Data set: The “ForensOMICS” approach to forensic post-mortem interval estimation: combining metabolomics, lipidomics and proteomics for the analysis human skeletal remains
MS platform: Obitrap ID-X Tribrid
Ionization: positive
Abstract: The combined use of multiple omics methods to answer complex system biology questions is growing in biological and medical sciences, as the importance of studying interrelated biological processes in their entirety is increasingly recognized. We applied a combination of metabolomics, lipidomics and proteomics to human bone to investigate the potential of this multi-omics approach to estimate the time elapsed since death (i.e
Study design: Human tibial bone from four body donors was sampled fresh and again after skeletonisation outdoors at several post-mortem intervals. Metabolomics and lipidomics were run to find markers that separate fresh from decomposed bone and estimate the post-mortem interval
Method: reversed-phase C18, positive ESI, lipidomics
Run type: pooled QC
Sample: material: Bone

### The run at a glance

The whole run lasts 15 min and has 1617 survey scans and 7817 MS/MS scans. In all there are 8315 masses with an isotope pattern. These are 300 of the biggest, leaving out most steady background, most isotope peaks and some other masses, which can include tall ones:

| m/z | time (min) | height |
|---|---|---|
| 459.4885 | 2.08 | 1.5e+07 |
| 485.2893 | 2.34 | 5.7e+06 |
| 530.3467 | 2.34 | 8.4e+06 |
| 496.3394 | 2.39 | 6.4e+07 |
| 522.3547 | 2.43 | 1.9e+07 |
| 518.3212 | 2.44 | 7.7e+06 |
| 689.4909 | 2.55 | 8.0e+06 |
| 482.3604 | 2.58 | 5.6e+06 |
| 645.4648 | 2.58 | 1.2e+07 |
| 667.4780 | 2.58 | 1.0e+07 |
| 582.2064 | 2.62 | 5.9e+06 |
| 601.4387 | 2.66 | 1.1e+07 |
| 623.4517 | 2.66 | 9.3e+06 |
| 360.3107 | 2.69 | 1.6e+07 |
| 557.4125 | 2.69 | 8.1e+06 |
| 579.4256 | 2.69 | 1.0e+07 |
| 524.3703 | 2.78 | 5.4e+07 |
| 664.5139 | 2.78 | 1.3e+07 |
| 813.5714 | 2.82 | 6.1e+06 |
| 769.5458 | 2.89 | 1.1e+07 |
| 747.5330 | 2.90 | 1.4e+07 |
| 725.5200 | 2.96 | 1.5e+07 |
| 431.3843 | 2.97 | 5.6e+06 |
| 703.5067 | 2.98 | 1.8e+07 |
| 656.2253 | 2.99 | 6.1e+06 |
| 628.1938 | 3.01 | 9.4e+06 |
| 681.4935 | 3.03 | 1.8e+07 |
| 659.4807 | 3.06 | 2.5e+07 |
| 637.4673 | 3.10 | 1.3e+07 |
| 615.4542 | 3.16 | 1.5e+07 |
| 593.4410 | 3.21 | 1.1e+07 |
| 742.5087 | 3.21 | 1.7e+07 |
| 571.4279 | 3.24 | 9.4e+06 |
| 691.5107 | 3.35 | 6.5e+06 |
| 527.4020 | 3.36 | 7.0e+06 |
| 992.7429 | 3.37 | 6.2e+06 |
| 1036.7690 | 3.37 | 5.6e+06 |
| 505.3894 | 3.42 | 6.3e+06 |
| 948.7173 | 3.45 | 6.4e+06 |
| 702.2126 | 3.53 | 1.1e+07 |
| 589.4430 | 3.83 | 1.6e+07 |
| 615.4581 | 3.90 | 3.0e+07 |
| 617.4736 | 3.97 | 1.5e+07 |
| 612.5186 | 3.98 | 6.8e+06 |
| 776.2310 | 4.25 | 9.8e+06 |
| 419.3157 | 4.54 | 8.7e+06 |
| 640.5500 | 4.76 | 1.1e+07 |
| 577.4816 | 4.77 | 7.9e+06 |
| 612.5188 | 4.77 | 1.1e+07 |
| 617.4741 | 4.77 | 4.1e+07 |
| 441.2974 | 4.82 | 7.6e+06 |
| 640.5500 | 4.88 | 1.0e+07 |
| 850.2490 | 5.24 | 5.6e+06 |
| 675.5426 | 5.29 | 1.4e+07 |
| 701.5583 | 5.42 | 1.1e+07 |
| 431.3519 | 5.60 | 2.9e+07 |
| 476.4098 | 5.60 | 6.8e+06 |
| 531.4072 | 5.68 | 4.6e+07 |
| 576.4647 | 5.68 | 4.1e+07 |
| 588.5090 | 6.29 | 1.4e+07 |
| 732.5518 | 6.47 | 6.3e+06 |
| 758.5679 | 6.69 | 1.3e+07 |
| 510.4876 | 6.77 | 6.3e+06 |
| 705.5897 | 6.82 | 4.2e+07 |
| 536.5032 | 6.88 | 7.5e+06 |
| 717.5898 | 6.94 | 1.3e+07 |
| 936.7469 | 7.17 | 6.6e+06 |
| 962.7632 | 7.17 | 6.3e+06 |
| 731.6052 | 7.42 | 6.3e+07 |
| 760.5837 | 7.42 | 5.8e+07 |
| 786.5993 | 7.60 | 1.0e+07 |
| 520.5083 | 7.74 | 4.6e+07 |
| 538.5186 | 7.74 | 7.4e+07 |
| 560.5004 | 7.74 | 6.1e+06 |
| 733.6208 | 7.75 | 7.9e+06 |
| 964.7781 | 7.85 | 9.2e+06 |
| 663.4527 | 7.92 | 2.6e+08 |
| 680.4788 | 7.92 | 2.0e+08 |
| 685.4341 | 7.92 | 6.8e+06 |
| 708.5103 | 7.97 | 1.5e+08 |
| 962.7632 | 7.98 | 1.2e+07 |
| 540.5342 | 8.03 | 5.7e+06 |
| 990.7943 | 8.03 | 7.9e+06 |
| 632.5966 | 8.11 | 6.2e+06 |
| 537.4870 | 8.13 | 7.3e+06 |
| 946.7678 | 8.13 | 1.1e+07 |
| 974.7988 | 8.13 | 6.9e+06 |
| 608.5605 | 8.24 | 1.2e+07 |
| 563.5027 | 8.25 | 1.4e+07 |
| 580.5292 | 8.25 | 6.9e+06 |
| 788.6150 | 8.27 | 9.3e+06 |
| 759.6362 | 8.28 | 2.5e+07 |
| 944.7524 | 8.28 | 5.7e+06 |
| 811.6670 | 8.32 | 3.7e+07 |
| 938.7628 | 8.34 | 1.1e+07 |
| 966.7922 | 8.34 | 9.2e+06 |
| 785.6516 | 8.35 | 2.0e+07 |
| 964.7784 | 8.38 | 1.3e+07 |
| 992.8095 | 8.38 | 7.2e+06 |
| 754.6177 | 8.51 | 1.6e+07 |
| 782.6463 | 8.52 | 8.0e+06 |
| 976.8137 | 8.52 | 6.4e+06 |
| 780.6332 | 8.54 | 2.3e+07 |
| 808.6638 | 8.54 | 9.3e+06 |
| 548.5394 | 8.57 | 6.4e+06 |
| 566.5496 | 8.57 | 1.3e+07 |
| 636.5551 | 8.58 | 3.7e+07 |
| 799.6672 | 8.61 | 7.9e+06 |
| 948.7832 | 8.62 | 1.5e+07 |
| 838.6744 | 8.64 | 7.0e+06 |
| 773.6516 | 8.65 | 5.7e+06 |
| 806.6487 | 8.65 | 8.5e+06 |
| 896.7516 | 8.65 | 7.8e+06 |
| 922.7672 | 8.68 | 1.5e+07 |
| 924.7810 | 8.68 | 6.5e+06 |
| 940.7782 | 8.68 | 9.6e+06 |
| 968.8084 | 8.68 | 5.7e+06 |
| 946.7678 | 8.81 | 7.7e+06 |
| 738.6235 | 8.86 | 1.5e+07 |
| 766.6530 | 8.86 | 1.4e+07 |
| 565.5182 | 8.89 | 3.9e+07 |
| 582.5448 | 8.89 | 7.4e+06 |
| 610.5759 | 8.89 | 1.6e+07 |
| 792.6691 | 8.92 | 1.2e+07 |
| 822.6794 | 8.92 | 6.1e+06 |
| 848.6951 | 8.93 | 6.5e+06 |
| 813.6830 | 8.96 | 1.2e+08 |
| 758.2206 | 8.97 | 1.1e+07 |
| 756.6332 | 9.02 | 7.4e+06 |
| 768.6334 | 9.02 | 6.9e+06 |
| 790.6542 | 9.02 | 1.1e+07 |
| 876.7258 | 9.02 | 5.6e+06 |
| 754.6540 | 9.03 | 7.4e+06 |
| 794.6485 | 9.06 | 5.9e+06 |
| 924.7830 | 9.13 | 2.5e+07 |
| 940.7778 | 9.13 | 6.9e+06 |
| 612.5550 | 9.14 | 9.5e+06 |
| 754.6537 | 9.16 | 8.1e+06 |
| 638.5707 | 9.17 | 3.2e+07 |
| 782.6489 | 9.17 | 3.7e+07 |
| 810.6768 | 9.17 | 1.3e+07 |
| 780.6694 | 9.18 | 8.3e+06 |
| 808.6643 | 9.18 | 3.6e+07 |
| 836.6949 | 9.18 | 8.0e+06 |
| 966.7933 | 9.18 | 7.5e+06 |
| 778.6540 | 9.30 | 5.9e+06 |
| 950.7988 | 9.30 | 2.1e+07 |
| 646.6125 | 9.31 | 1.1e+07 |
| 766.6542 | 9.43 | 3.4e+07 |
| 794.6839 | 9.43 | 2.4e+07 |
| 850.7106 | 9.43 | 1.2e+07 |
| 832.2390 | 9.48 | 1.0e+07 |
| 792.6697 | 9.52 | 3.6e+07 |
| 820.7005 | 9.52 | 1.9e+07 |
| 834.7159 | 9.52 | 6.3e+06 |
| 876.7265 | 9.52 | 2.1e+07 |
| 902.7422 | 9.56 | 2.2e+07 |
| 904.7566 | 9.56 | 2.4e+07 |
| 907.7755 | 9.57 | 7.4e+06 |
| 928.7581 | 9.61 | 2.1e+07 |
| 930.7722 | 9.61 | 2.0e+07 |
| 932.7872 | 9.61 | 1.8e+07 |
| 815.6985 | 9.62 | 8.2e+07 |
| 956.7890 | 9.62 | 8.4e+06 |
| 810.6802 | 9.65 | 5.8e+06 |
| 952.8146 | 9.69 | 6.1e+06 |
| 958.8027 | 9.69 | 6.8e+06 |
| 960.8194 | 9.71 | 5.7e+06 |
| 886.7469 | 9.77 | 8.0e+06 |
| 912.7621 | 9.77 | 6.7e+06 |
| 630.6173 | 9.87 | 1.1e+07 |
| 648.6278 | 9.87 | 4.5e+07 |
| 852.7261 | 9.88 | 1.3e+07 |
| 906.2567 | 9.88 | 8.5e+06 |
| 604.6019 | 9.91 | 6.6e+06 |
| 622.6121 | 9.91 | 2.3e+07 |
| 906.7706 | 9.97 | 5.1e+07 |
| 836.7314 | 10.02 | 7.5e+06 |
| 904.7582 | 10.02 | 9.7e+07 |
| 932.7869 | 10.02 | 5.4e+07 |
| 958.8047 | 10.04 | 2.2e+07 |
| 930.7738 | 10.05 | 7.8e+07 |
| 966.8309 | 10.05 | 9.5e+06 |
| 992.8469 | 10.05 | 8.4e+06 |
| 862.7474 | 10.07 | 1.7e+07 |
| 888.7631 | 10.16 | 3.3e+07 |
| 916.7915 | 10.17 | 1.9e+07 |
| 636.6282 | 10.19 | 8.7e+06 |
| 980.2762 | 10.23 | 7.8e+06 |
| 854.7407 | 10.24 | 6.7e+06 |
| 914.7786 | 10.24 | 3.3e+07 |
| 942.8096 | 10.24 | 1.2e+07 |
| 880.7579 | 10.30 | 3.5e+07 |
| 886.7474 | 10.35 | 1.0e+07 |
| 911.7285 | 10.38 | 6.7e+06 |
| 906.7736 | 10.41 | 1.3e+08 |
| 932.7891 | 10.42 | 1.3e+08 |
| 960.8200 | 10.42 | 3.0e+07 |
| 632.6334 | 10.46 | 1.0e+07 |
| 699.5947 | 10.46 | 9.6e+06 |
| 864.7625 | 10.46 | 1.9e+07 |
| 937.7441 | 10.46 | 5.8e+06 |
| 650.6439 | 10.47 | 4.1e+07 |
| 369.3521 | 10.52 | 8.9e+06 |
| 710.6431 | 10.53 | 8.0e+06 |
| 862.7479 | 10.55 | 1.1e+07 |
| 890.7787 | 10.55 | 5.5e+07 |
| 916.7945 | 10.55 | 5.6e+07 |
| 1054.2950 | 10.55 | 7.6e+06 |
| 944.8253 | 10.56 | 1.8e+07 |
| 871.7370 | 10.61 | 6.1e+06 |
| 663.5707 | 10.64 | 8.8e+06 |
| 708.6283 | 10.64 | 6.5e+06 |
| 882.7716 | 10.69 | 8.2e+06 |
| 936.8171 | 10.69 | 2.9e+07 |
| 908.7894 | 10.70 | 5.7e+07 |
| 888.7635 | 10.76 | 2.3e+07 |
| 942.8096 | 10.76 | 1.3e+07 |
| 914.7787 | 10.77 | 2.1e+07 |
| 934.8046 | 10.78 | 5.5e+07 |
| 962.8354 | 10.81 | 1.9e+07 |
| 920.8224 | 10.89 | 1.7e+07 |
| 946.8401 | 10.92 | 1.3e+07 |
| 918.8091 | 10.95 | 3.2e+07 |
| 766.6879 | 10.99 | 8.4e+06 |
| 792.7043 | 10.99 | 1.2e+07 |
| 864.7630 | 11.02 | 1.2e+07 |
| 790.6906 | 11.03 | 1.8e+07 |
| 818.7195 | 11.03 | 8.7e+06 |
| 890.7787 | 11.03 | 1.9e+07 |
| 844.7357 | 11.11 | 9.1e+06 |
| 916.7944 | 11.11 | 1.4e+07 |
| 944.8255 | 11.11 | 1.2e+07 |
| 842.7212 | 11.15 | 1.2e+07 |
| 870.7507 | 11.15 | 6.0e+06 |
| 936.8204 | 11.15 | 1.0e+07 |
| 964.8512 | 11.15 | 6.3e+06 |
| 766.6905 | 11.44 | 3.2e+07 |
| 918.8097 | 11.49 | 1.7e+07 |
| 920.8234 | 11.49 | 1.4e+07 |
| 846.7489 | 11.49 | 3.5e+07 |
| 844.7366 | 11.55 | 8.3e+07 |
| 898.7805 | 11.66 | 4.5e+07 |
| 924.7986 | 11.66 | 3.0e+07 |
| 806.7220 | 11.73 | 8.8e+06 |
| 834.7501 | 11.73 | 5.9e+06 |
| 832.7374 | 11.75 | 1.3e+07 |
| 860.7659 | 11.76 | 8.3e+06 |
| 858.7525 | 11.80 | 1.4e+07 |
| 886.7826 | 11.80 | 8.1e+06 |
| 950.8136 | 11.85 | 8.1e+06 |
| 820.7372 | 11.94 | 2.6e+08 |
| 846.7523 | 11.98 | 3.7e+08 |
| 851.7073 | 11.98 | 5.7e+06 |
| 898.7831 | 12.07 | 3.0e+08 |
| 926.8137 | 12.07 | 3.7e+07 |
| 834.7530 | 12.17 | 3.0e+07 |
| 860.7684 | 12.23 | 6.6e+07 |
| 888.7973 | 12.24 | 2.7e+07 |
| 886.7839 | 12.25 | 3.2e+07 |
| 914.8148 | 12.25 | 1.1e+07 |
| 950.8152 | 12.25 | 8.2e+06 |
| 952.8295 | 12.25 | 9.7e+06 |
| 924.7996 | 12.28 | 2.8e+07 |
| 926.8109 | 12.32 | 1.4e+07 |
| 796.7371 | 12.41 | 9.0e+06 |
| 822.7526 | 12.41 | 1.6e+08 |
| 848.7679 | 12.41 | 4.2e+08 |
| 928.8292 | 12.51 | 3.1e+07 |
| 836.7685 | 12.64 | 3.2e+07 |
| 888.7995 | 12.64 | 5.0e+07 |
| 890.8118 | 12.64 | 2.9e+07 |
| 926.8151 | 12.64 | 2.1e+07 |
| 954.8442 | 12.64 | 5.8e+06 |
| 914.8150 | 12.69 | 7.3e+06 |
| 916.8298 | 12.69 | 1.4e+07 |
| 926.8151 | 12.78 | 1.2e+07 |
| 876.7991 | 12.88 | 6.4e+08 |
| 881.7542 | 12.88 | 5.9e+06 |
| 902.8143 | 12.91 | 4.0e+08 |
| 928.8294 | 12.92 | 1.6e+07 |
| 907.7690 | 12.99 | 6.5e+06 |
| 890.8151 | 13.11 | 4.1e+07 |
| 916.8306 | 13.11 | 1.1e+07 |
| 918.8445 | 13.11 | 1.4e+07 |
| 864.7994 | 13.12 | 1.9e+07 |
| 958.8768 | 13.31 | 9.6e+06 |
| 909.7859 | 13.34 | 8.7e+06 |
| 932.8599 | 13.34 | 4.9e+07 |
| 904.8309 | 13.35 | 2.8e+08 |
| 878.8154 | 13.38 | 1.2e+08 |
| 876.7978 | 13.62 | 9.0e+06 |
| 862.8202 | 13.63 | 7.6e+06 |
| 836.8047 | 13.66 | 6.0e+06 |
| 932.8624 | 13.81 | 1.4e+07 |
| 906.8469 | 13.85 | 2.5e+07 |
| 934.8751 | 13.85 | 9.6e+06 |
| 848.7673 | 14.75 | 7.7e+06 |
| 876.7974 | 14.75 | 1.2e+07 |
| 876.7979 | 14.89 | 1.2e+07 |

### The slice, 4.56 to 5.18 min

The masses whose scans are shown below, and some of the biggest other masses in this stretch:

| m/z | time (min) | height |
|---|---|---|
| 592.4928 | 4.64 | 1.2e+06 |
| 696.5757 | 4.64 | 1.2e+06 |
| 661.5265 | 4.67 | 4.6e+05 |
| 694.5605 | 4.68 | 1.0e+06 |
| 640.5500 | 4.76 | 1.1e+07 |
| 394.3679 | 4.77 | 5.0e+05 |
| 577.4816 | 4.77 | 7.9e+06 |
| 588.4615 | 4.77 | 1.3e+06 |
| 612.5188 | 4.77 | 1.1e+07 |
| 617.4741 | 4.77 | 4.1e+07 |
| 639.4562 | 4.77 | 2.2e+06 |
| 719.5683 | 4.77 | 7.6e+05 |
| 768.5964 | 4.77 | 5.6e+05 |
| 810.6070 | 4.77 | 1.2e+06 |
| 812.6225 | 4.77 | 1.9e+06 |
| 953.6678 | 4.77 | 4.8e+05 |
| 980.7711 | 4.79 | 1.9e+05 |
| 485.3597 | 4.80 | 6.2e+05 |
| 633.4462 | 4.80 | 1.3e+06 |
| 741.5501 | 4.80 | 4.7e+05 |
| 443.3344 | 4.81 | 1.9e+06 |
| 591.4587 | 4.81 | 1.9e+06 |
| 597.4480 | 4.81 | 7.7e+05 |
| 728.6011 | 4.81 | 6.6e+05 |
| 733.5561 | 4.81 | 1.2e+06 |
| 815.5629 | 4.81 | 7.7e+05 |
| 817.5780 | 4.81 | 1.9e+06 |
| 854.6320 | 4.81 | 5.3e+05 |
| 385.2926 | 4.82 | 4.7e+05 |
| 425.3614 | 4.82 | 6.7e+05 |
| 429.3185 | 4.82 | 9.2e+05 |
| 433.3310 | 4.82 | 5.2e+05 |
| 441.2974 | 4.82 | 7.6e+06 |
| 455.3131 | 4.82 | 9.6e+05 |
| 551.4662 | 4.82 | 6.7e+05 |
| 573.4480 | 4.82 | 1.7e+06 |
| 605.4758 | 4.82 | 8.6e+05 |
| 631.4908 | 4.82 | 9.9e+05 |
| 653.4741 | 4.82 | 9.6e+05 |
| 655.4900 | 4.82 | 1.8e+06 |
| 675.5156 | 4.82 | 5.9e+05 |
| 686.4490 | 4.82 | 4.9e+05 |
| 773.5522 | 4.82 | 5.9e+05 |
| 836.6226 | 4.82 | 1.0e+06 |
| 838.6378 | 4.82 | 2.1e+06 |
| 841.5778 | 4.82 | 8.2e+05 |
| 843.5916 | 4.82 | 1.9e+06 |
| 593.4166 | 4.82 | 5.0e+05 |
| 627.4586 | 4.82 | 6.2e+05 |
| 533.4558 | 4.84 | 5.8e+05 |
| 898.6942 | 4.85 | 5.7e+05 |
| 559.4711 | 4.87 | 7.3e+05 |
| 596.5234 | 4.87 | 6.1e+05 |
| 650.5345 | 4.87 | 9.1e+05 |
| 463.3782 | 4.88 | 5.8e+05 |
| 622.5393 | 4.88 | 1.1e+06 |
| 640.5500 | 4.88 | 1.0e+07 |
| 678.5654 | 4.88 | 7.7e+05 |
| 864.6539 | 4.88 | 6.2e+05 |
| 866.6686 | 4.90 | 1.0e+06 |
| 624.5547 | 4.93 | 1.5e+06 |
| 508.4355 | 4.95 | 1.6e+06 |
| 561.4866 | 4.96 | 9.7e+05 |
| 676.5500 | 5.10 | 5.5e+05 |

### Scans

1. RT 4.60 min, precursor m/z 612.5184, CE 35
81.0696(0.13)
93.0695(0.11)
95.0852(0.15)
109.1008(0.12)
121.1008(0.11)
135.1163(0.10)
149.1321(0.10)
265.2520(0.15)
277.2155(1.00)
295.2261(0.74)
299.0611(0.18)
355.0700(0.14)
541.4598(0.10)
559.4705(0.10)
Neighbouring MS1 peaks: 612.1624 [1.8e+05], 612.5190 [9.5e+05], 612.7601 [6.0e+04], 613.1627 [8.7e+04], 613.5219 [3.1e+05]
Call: C36H70NO6+; most likely C36H66O6 as [M+NH4]+. No structure assigned. Confidence 0.85.

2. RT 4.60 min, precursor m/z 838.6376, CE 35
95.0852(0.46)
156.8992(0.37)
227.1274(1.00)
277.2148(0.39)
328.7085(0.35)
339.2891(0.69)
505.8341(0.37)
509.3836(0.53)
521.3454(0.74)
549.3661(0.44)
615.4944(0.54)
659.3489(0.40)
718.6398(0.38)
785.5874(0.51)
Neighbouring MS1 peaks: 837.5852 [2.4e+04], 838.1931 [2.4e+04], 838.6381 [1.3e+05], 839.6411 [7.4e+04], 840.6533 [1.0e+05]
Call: Fragments with one fitting formula: 95.0852 C7H11+. No formula scored well. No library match.

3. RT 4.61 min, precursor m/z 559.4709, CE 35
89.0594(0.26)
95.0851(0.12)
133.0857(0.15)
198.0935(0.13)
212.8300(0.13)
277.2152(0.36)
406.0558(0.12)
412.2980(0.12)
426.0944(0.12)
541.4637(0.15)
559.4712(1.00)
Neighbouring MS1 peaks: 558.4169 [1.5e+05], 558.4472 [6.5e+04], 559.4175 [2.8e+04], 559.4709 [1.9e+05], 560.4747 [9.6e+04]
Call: Tentative composition C36H63O4+. Confidence 0.68.
Possible structures for C36H62O4 [M+H]+ (probability):
CCC=CCC=CCC=CCC=CCCCCC(=O)OC(CCCCCCCCC)CCCCCCCC(=O)O, p=9%
CCC=CCC=CCC=CCC=CCCCCC(=O)OC(CCCCCC)CCCCCCCCCCC(=O)O, p=4%
CCC=CCC=CCC=CCC=CCCCCC(=O)OC(CCCCCCCCCCCCCCC)CC(=O)O, p=3%
CCC=CCC=CCC=CCC=CCCCCC(=O)OC(CCCCCCCCCCC)CCCCCC(=O)O, p=3%
CCC=CCC=CCC=CCC=CCCCCC(=O)OC(CCCCCCC)CCCCCCCCCC(=O)O, p=3%
other, p=78%

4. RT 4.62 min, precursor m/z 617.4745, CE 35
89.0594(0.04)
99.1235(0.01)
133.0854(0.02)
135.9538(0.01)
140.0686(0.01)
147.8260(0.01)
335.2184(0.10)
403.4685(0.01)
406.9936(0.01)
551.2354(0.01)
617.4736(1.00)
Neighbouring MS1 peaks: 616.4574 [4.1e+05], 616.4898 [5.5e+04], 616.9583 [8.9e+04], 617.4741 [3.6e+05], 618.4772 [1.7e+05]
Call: Elutes with scan 1, and the two masses fit one molecule, C36H66O6, as [M+NH4]+ there and [M+Na]+ here. The ion is then C36H66NaO6+.

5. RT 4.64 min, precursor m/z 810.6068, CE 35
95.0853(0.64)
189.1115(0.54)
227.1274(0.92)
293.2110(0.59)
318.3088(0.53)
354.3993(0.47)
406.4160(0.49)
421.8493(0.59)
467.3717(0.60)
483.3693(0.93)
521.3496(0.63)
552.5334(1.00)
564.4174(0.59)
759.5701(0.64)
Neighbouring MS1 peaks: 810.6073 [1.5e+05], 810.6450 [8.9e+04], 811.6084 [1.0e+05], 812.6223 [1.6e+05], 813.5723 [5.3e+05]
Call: Fragments with one fitting formula: 95.0853 C7H11+. No formula scored well. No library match.

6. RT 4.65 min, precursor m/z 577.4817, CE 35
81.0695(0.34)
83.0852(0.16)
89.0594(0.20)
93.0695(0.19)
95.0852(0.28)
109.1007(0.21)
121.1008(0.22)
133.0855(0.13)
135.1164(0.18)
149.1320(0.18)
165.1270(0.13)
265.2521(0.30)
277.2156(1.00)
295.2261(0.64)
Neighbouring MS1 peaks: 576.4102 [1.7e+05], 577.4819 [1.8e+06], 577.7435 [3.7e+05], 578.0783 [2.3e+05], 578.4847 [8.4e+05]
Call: Appears at about the same time as scan 1, and the two masses fit one molecule, C36H66O6, as [M+NH4]+ there and [M+H-H2O]+ here. The ion is then C36H65O5+.

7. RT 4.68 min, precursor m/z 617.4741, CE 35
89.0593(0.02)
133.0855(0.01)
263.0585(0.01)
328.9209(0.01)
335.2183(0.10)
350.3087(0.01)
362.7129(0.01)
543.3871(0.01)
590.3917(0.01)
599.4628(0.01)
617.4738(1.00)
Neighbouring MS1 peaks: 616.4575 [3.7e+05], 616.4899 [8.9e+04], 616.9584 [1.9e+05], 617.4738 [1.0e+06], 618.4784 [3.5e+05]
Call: Appears at about the same time as scan 1, and together they fit one molecule, C36H66O6, as [M+NH4]+ there and [M+Na]+ here. So this ion is probably C36H66NaO6+.

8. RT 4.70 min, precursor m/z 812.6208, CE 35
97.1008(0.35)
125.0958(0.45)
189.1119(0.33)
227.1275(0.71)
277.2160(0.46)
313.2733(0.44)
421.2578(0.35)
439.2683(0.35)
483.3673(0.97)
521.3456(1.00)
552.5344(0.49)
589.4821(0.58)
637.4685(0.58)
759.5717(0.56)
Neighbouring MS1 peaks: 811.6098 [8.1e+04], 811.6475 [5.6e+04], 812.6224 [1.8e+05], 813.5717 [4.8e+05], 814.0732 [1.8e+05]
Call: Tentative composition C46H86NO10+. This scan alone may not settle the call. Confidence 0.81.

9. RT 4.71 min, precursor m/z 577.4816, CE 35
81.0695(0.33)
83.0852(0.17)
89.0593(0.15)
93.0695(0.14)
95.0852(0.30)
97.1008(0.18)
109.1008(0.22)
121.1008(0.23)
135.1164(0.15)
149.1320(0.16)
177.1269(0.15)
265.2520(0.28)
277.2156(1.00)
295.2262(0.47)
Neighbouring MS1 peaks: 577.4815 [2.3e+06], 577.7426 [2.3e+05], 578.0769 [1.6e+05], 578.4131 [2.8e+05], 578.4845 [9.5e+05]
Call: Comes out with scan 1, and the two masses fit one molecule, C36H66O6, as [M+NH4]+ there and [M+H-H2O]+ here. So this ion is probably C36H65O5+.

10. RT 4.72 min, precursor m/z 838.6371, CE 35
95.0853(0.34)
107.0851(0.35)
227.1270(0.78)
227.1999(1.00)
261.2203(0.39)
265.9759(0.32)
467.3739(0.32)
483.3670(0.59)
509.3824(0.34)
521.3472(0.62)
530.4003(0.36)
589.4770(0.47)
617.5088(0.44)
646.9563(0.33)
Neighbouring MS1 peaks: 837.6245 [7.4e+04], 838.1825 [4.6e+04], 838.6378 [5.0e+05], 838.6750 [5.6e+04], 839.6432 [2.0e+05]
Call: Fragments with one fitting formula: 107.0851 C8H11+, 95.0853 C7H11+. No formula scored well. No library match.

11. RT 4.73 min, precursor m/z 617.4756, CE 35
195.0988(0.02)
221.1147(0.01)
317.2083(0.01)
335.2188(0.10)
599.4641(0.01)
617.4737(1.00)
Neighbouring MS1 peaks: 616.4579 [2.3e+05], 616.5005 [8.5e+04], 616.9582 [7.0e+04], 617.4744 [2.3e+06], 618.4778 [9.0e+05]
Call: Elutes with scan 1, and together they fit one molecule, C36H66O6, as [M+NH4]+ there and [M+Na]+ here. That would make the ion C36H66NaO6+.

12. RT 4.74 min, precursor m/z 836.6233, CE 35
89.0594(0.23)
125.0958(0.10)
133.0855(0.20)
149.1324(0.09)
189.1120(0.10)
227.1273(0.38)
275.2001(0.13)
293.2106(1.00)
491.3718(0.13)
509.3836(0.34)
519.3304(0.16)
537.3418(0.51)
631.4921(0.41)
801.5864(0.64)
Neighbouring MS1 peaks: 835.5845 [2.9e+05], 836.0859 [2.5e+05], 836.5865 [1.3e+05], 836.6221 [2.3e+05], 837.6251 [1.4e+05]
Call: Mass differences fit H2O + NH3 to 801.5864. Fragments with one fitting formula: 149.1324 C11H17+, 133.0855 C6H13O3+, 125.0958 C8H13O+, 89.0594 C4H9O2+. Commonly read as 133.0855 (polyethylene glycol unit), 89.0594 (polyethylene glycol unit), though other structures fit. No formula scored well. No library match. The spectrum may be mixed.

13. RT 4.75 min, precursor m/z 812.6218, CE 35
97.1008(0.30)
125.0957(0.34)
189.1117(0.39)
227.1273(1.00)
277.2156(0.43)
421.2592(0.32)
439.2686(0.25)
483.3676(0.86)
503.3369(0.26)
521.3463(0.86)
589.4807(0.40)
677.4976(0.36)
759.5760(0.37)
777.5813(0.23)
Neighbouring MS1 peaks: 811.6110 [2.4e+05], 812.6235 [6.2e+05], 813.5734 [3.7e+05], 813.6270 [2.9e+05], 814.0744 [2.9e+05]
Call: Tentative composition C46H86NO10+. Confidence 0.83.

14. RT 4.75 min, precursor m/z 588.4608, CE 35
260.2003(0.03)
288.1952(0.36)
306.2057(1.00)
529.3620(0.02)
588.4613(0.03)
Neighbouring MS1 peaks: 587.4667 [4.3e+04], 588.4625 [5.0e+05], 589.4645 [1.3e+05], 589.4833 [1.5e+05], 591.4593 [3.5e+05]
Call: Tentative composition C36H62NO5+. Confidence 0.66.

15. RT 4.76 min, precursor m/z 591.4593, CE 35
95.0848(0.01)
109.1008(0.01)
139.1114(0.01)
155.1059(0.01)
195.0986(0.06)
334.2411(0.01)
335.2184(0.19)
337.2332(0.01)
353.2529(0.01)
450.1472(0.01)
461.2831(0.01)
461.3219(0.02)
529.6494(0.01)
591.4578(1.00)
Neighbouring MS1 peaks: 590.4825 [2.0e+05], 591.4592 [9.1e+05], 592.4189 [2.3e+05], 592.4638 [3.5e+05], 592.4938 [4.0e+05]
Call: Tentative composition C34H64NaO6+. Confidence 0.55.

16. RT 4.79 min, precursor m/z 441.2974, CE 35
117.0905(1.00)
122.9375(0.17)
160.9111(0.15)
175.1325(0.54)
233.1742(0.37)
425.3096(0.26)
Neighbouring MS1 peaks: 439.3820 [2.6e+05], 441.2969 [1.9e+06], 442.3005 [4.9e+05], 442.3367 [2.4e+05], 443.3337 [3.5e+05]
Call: C26H42NaO4+; most likely C26H42O4 as [M+Na]+. No structure assigned. This scan alone may not settle the call. Confidence 0.72.
Possible structures for C26H42O4 [M+Na]+ (probability):
Diisononyl phthalate, CC(C)CCCCCCOC(=O)c1ccccc1C(=O)OCCCCCCC(C)C, p=23%
bis(2,5-dimethylheptyl) benzene-1,2-dicarboxylate, CCC(C)CCC(C)COC(=O)c1ccccc1C(=O)OCC(C)CCC(C)CC, p=3%
bis(2-methyloctyl) benzene-1,2-dicarboxylate, CCCCCCC(C)COC(=O)c1ccccc1C(=O)OCC(C)CCCCCC, p=3%
other, p=71%

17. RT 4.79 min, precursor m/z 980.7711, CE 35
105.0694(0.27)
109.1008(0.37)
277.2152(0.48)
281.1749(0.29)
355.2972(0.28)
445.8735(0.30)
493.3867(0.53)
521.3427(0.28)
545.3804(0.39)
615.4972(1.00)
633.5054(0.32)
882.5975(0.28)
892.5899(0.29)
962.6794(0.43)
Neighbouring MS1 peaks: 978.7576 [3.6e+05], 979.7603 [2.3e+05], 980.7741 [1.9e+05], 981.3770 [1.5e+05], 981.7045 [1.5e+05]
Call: Fragments with one fitting formula: 109.1008 C8H13+, 105.0694 C8H9+. No formula scored well. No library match.

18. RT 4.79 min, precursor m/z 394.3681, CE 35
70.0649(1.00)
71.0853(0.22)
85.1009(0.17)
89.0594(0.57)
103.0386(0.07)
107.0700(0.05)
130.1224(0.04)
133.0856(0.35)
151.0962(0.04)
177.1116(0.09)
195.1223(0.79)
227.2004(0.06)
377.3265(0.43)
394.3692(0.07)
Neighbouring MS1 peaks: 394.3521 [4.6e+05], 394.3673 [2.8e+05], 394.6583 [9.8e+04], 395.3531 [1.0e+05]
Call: Fragments with one fitting formula: 133.0856 C6H13O3+, 89.0594 C4H9O2+, 85.1009 C6H13+, 71.0853 C5H11+, 70.0649 C4H8N+. Commonly read as 133.0856 (polyethylene glycol unit), 89.0594 (polyethylene glycol unit), 70.0649 (proline immonium), though other structures fit. No formula scored well. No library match. The spectrum may be mixed.

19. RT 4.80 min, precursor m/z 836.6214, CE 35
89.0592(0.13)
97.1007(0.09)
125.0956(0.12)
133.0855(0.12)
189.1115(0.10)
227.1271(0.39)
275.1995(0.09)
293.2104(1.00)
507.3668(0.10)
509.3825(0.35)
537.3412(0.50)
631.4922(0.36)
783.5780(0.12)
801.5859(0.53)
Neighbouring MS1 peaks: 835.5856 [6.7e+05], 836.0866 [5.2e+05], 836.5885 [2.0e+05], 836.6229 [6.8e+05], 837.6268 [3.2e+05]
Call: Fragments with one fitting formula: 133.0855 C6H13O3+, 125.0956 C8H13O+, 97.1007 C7H13+, 89.0592 C4H9O2+. No formula scored well. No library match. The spectrum may be mixed.

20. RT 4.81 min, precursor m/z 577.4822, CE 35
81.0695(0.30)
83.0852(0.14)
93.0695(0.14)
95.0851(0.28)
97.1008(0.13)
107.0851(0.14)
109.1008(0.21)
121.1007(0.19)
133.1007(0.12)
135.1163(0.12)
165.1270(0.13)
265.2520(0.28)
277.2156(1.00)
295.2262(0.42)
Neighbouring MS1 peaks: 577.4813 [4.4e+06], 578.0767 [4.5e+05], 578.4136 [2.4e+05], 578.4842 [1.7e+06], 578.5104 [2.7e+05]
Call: This mass peaks at the same time as that of scan 1, and together they fit one molecule, C36H66O6, as [M+NH4]+ there and [M+H-H2O]+ here. So this ion is probably C36H65O5+.

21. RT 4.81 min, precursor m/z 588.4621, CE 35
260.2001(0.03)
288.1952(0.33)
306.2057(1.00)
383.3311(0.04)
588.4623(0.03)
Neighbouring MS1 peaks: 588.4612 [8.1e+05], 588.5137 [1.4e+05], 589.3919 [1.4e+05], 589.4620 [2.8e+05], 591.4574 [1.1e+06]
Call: Tentative composition C36H62NO5+. Confidence 0.66.

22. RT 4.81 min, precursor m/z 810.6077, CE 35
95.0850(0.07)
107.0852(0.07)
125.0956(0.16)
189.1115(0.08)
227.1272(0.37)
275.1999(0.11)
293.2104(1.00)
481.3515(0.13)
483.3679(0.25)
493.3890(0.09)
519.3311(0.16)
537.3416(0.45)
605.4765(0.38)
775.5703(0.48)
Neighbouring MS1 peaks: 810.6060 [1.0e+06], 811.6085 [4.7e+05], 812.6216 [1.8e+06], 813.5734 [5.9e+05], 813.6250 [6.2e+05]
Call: Mass differences fit H2O + NH3 to 775.5703. Fragments with one fitting formula: 125.0956 C8H13O+, 107.0852 C8H11+, 95.0850 C7H11+. No formula scored well. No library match.

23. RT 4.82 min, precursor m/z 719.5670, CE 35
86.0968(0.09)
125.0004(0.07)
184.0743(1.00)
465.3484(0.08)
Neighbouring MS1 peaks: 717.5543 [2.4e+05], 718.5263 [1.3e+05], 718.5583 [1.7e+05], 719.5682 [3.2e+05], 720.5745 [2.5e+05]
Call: C39H80N2O7P+; most likely C39H79N2O7P as [M+H]+. No structure assigned. Confidence 0.85.

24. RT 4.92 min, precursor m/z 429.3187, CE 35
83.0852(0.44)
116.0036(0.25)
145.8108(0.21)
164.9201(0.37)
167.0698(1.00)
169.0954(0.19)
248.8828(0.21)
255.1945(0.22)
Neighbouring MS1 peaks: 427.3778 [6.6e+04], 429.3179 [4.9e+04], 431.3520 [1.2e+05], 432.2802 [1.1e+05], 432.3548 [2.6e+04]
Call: Tentative composition C22H46NaO6+. This ion alone may not settle the call.

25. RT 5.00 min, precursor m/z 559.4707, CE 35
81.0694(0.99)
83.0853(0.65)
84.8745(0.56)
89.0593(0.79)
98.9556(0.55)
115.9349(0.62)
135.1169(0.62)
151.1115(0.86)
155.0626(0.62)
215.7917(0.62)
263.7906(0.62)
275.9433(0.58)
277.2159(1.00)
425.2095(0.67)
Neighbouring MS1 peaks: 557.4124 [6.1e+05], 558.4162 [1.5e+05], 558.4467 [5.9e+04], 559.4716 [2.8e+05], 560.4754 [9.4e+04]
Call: Tentative composition C36H63O4+. This scan alone may not settle the call. Much of the strong signal is not assigned to this ion.

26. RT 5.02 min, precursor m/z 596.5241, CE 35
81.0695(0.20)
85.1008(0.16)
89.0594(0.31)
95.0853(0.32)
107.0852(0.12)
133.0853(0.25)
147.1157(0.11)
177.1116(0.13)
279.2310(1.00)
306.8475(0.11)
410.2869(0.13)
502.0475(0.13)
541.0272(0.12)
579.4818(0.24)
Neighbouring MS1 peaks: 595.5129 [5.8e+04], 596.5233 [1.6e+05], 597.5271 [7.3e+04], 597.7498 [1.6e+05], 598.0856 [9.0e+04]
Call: Tentative composition C36H70NO5+. Confidence 0.69.

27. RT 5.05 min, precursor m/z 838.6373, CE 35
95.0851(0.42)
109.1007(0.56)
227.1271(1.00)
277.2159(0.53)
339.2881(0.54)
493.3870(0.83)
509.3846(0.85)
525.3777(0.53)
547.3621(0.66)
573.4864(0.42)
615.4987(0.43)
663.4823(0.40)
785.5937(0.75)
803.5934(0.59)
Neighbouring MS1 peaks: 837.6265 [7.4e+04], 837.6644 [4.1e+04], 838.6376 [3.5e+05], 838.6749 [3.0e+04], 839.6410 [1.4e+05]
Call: Fragments with one fitting formula: 109.1007 C8H13+, 95.0851 C7H11+. No formula scored well. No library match.

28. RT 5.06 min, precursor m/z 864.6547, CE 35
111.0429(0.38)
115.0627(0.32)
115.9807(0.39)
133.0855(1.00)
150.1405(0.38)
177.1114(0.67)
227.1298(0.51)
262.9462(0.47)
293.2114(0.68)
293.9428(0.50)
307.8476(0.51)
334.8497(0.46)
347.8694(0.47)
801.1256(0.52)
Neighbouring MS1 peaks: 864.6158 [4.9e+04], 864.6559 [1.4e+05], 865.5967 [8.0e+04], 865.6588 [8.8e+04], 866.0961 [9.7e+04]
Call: Fragments with one fitting formula: 133.0855 C6H13O3+. Commonly read as 133.0855 (polyethylene glycol unit), though other structures fit. No formula scored well. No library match.

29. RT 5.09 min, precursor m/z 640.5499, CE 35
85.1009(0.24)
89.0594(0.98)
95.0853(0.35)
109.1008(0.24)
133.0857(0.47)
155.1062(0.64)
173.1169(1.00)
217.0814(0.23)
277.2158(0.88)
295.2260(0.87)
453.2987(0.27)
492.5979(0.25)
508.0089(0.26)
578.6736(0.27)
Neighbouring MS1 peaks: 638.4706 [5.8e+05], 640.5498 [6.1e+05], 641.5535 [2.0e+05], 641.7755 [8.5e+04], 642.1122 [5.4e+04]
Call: Fragments with one fitting formula: 173.1169 C9H17O3+, 155.1062 C9H15O2+, 133.0857 C6H13O3+, 95.0853 C7H11+, 89.0594 C4H9O2+. Commonly read as 133.0857 (polyethylene glycol unit), 89.0594 (polyethylene glycol unit), though other structures fit. No formula scored well. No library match.

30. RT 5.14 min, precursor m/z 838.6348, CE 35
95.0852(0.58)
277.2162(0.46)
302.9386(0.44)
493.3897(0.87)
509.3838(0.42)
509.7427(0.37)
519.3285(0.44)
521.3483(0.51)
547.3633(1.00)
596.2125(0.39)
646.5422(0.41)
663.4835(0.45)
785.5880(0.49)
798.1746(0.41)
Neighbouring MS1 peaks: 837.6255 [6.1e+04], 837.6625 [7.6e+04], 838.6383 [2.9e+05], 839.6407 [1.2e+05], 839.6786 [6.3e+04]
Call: Fragments with one fitting formula: 95.0852 C7H11+. No formula scored well. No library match.

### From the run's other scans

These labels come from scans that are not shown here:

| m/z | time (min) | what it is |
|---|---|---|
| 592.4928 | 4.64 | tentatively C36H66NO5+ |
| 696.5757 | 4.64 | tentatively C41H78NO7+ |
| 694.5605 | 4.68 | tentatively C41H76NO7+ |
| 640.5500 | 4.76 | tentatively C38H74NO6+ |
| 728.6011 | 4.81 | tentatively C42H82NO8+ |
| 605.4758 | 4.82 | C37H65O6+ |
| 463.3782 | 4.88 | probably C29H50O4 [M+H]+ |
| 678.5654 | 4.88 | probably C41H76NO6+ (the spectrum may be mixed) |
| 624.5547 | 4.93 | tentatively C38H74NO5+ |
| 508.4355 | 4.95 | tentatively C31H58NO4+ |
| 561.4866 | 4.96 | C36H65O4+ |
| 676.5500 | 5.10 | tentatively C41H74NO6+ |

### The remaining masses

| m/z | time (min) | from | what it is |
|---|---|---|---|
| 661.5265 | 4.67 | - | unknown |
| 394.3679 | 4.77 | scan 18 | unknown |
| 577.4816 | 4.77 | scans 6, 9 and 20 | probably C36H65O5+ |
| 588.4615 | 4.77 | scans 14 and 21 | tentatively C36H62NO5+ |
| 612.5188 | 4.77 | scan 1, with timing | probably [M+NH4]+ of the molecule that gives 617.4741 (C36H66O6) |
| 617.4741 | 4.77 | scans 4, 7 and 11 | probably C36H66O6 [M+Na]+ |
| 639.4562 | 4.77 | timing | probably [M+2Na-H]+ of the molecule that gives 617.4741 (C36H66O6) |
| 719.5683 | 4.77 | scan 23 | probably C39H79N2O7P [M+H]+ |
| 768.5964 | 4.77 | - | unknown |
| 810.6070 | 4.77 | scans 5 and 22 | unknown |
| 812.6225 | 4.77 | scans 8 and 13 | tentatively C46H86NO10+ |
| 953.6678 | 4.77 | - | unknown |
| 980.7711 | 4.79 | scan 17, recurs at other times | unknown (perhaps background, or a peak's tail) |
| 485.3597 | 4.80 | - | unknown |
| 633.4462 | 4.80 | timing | probably [M+K]+ of the molecule that gives 617.4741 (C36H66O6) |
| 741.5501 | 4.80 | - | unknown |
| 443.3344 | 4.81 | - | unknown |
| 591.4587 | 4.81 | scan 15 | tentatively C34H64NaO6+ |
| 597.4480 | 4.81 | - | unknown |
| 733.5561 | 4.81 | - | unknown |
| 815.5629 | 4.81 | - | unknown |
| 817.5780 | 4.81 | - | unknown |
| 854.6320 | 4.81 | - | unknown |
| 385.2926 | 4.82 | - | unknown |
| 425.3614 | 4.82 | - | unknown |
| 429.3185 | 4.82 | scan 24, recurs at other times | tentatively C22H46NaO6+ (perhaps background, or a peak's tail) |
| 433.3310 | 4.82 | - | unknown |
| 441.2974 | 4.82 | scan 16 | probably C26H42O4 [M+Na]+ |
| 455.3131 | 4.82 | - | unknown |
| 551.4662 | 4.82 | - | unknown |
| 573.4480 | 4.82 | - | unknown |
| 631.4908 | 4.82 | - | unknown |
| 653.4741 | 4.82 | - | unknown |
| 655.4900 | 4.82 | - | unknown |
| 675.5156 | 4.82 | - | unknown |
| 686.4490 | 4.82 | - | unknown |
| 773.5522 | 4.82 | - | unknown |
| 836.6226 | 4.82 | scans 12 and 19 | unknown |
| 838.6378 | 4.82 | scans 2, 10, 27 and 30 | unknown |
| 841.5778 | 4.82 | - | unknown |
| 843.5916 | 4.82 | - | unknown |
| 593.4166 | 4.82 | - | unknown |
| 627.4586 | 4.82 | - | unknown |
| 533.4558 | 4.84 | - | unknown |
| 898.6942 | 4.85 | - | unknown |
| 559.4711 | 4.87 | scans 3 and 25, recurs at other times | tentatively C36H63O4+ (perhaps background, or a peak's tail) |
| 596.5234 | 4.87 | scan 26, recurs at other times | tentatively C36H70NO5+ (perhaps background, or a peak's tail) |
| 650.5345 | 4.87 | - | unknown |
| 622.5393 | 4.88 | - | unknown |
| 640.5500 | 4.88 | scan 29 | unknown |
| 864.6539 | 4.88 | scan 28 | unknown |
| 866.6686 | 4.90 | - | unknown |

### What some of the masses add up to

- At 4.77 min, 4 masses probably come from one molecule, C36H66O6: 617.4741 [M+Na]+, 612.5188 [M+NH4]+, 633.4462 [M+K]+ and 639.4562 [M+2Na-H]+.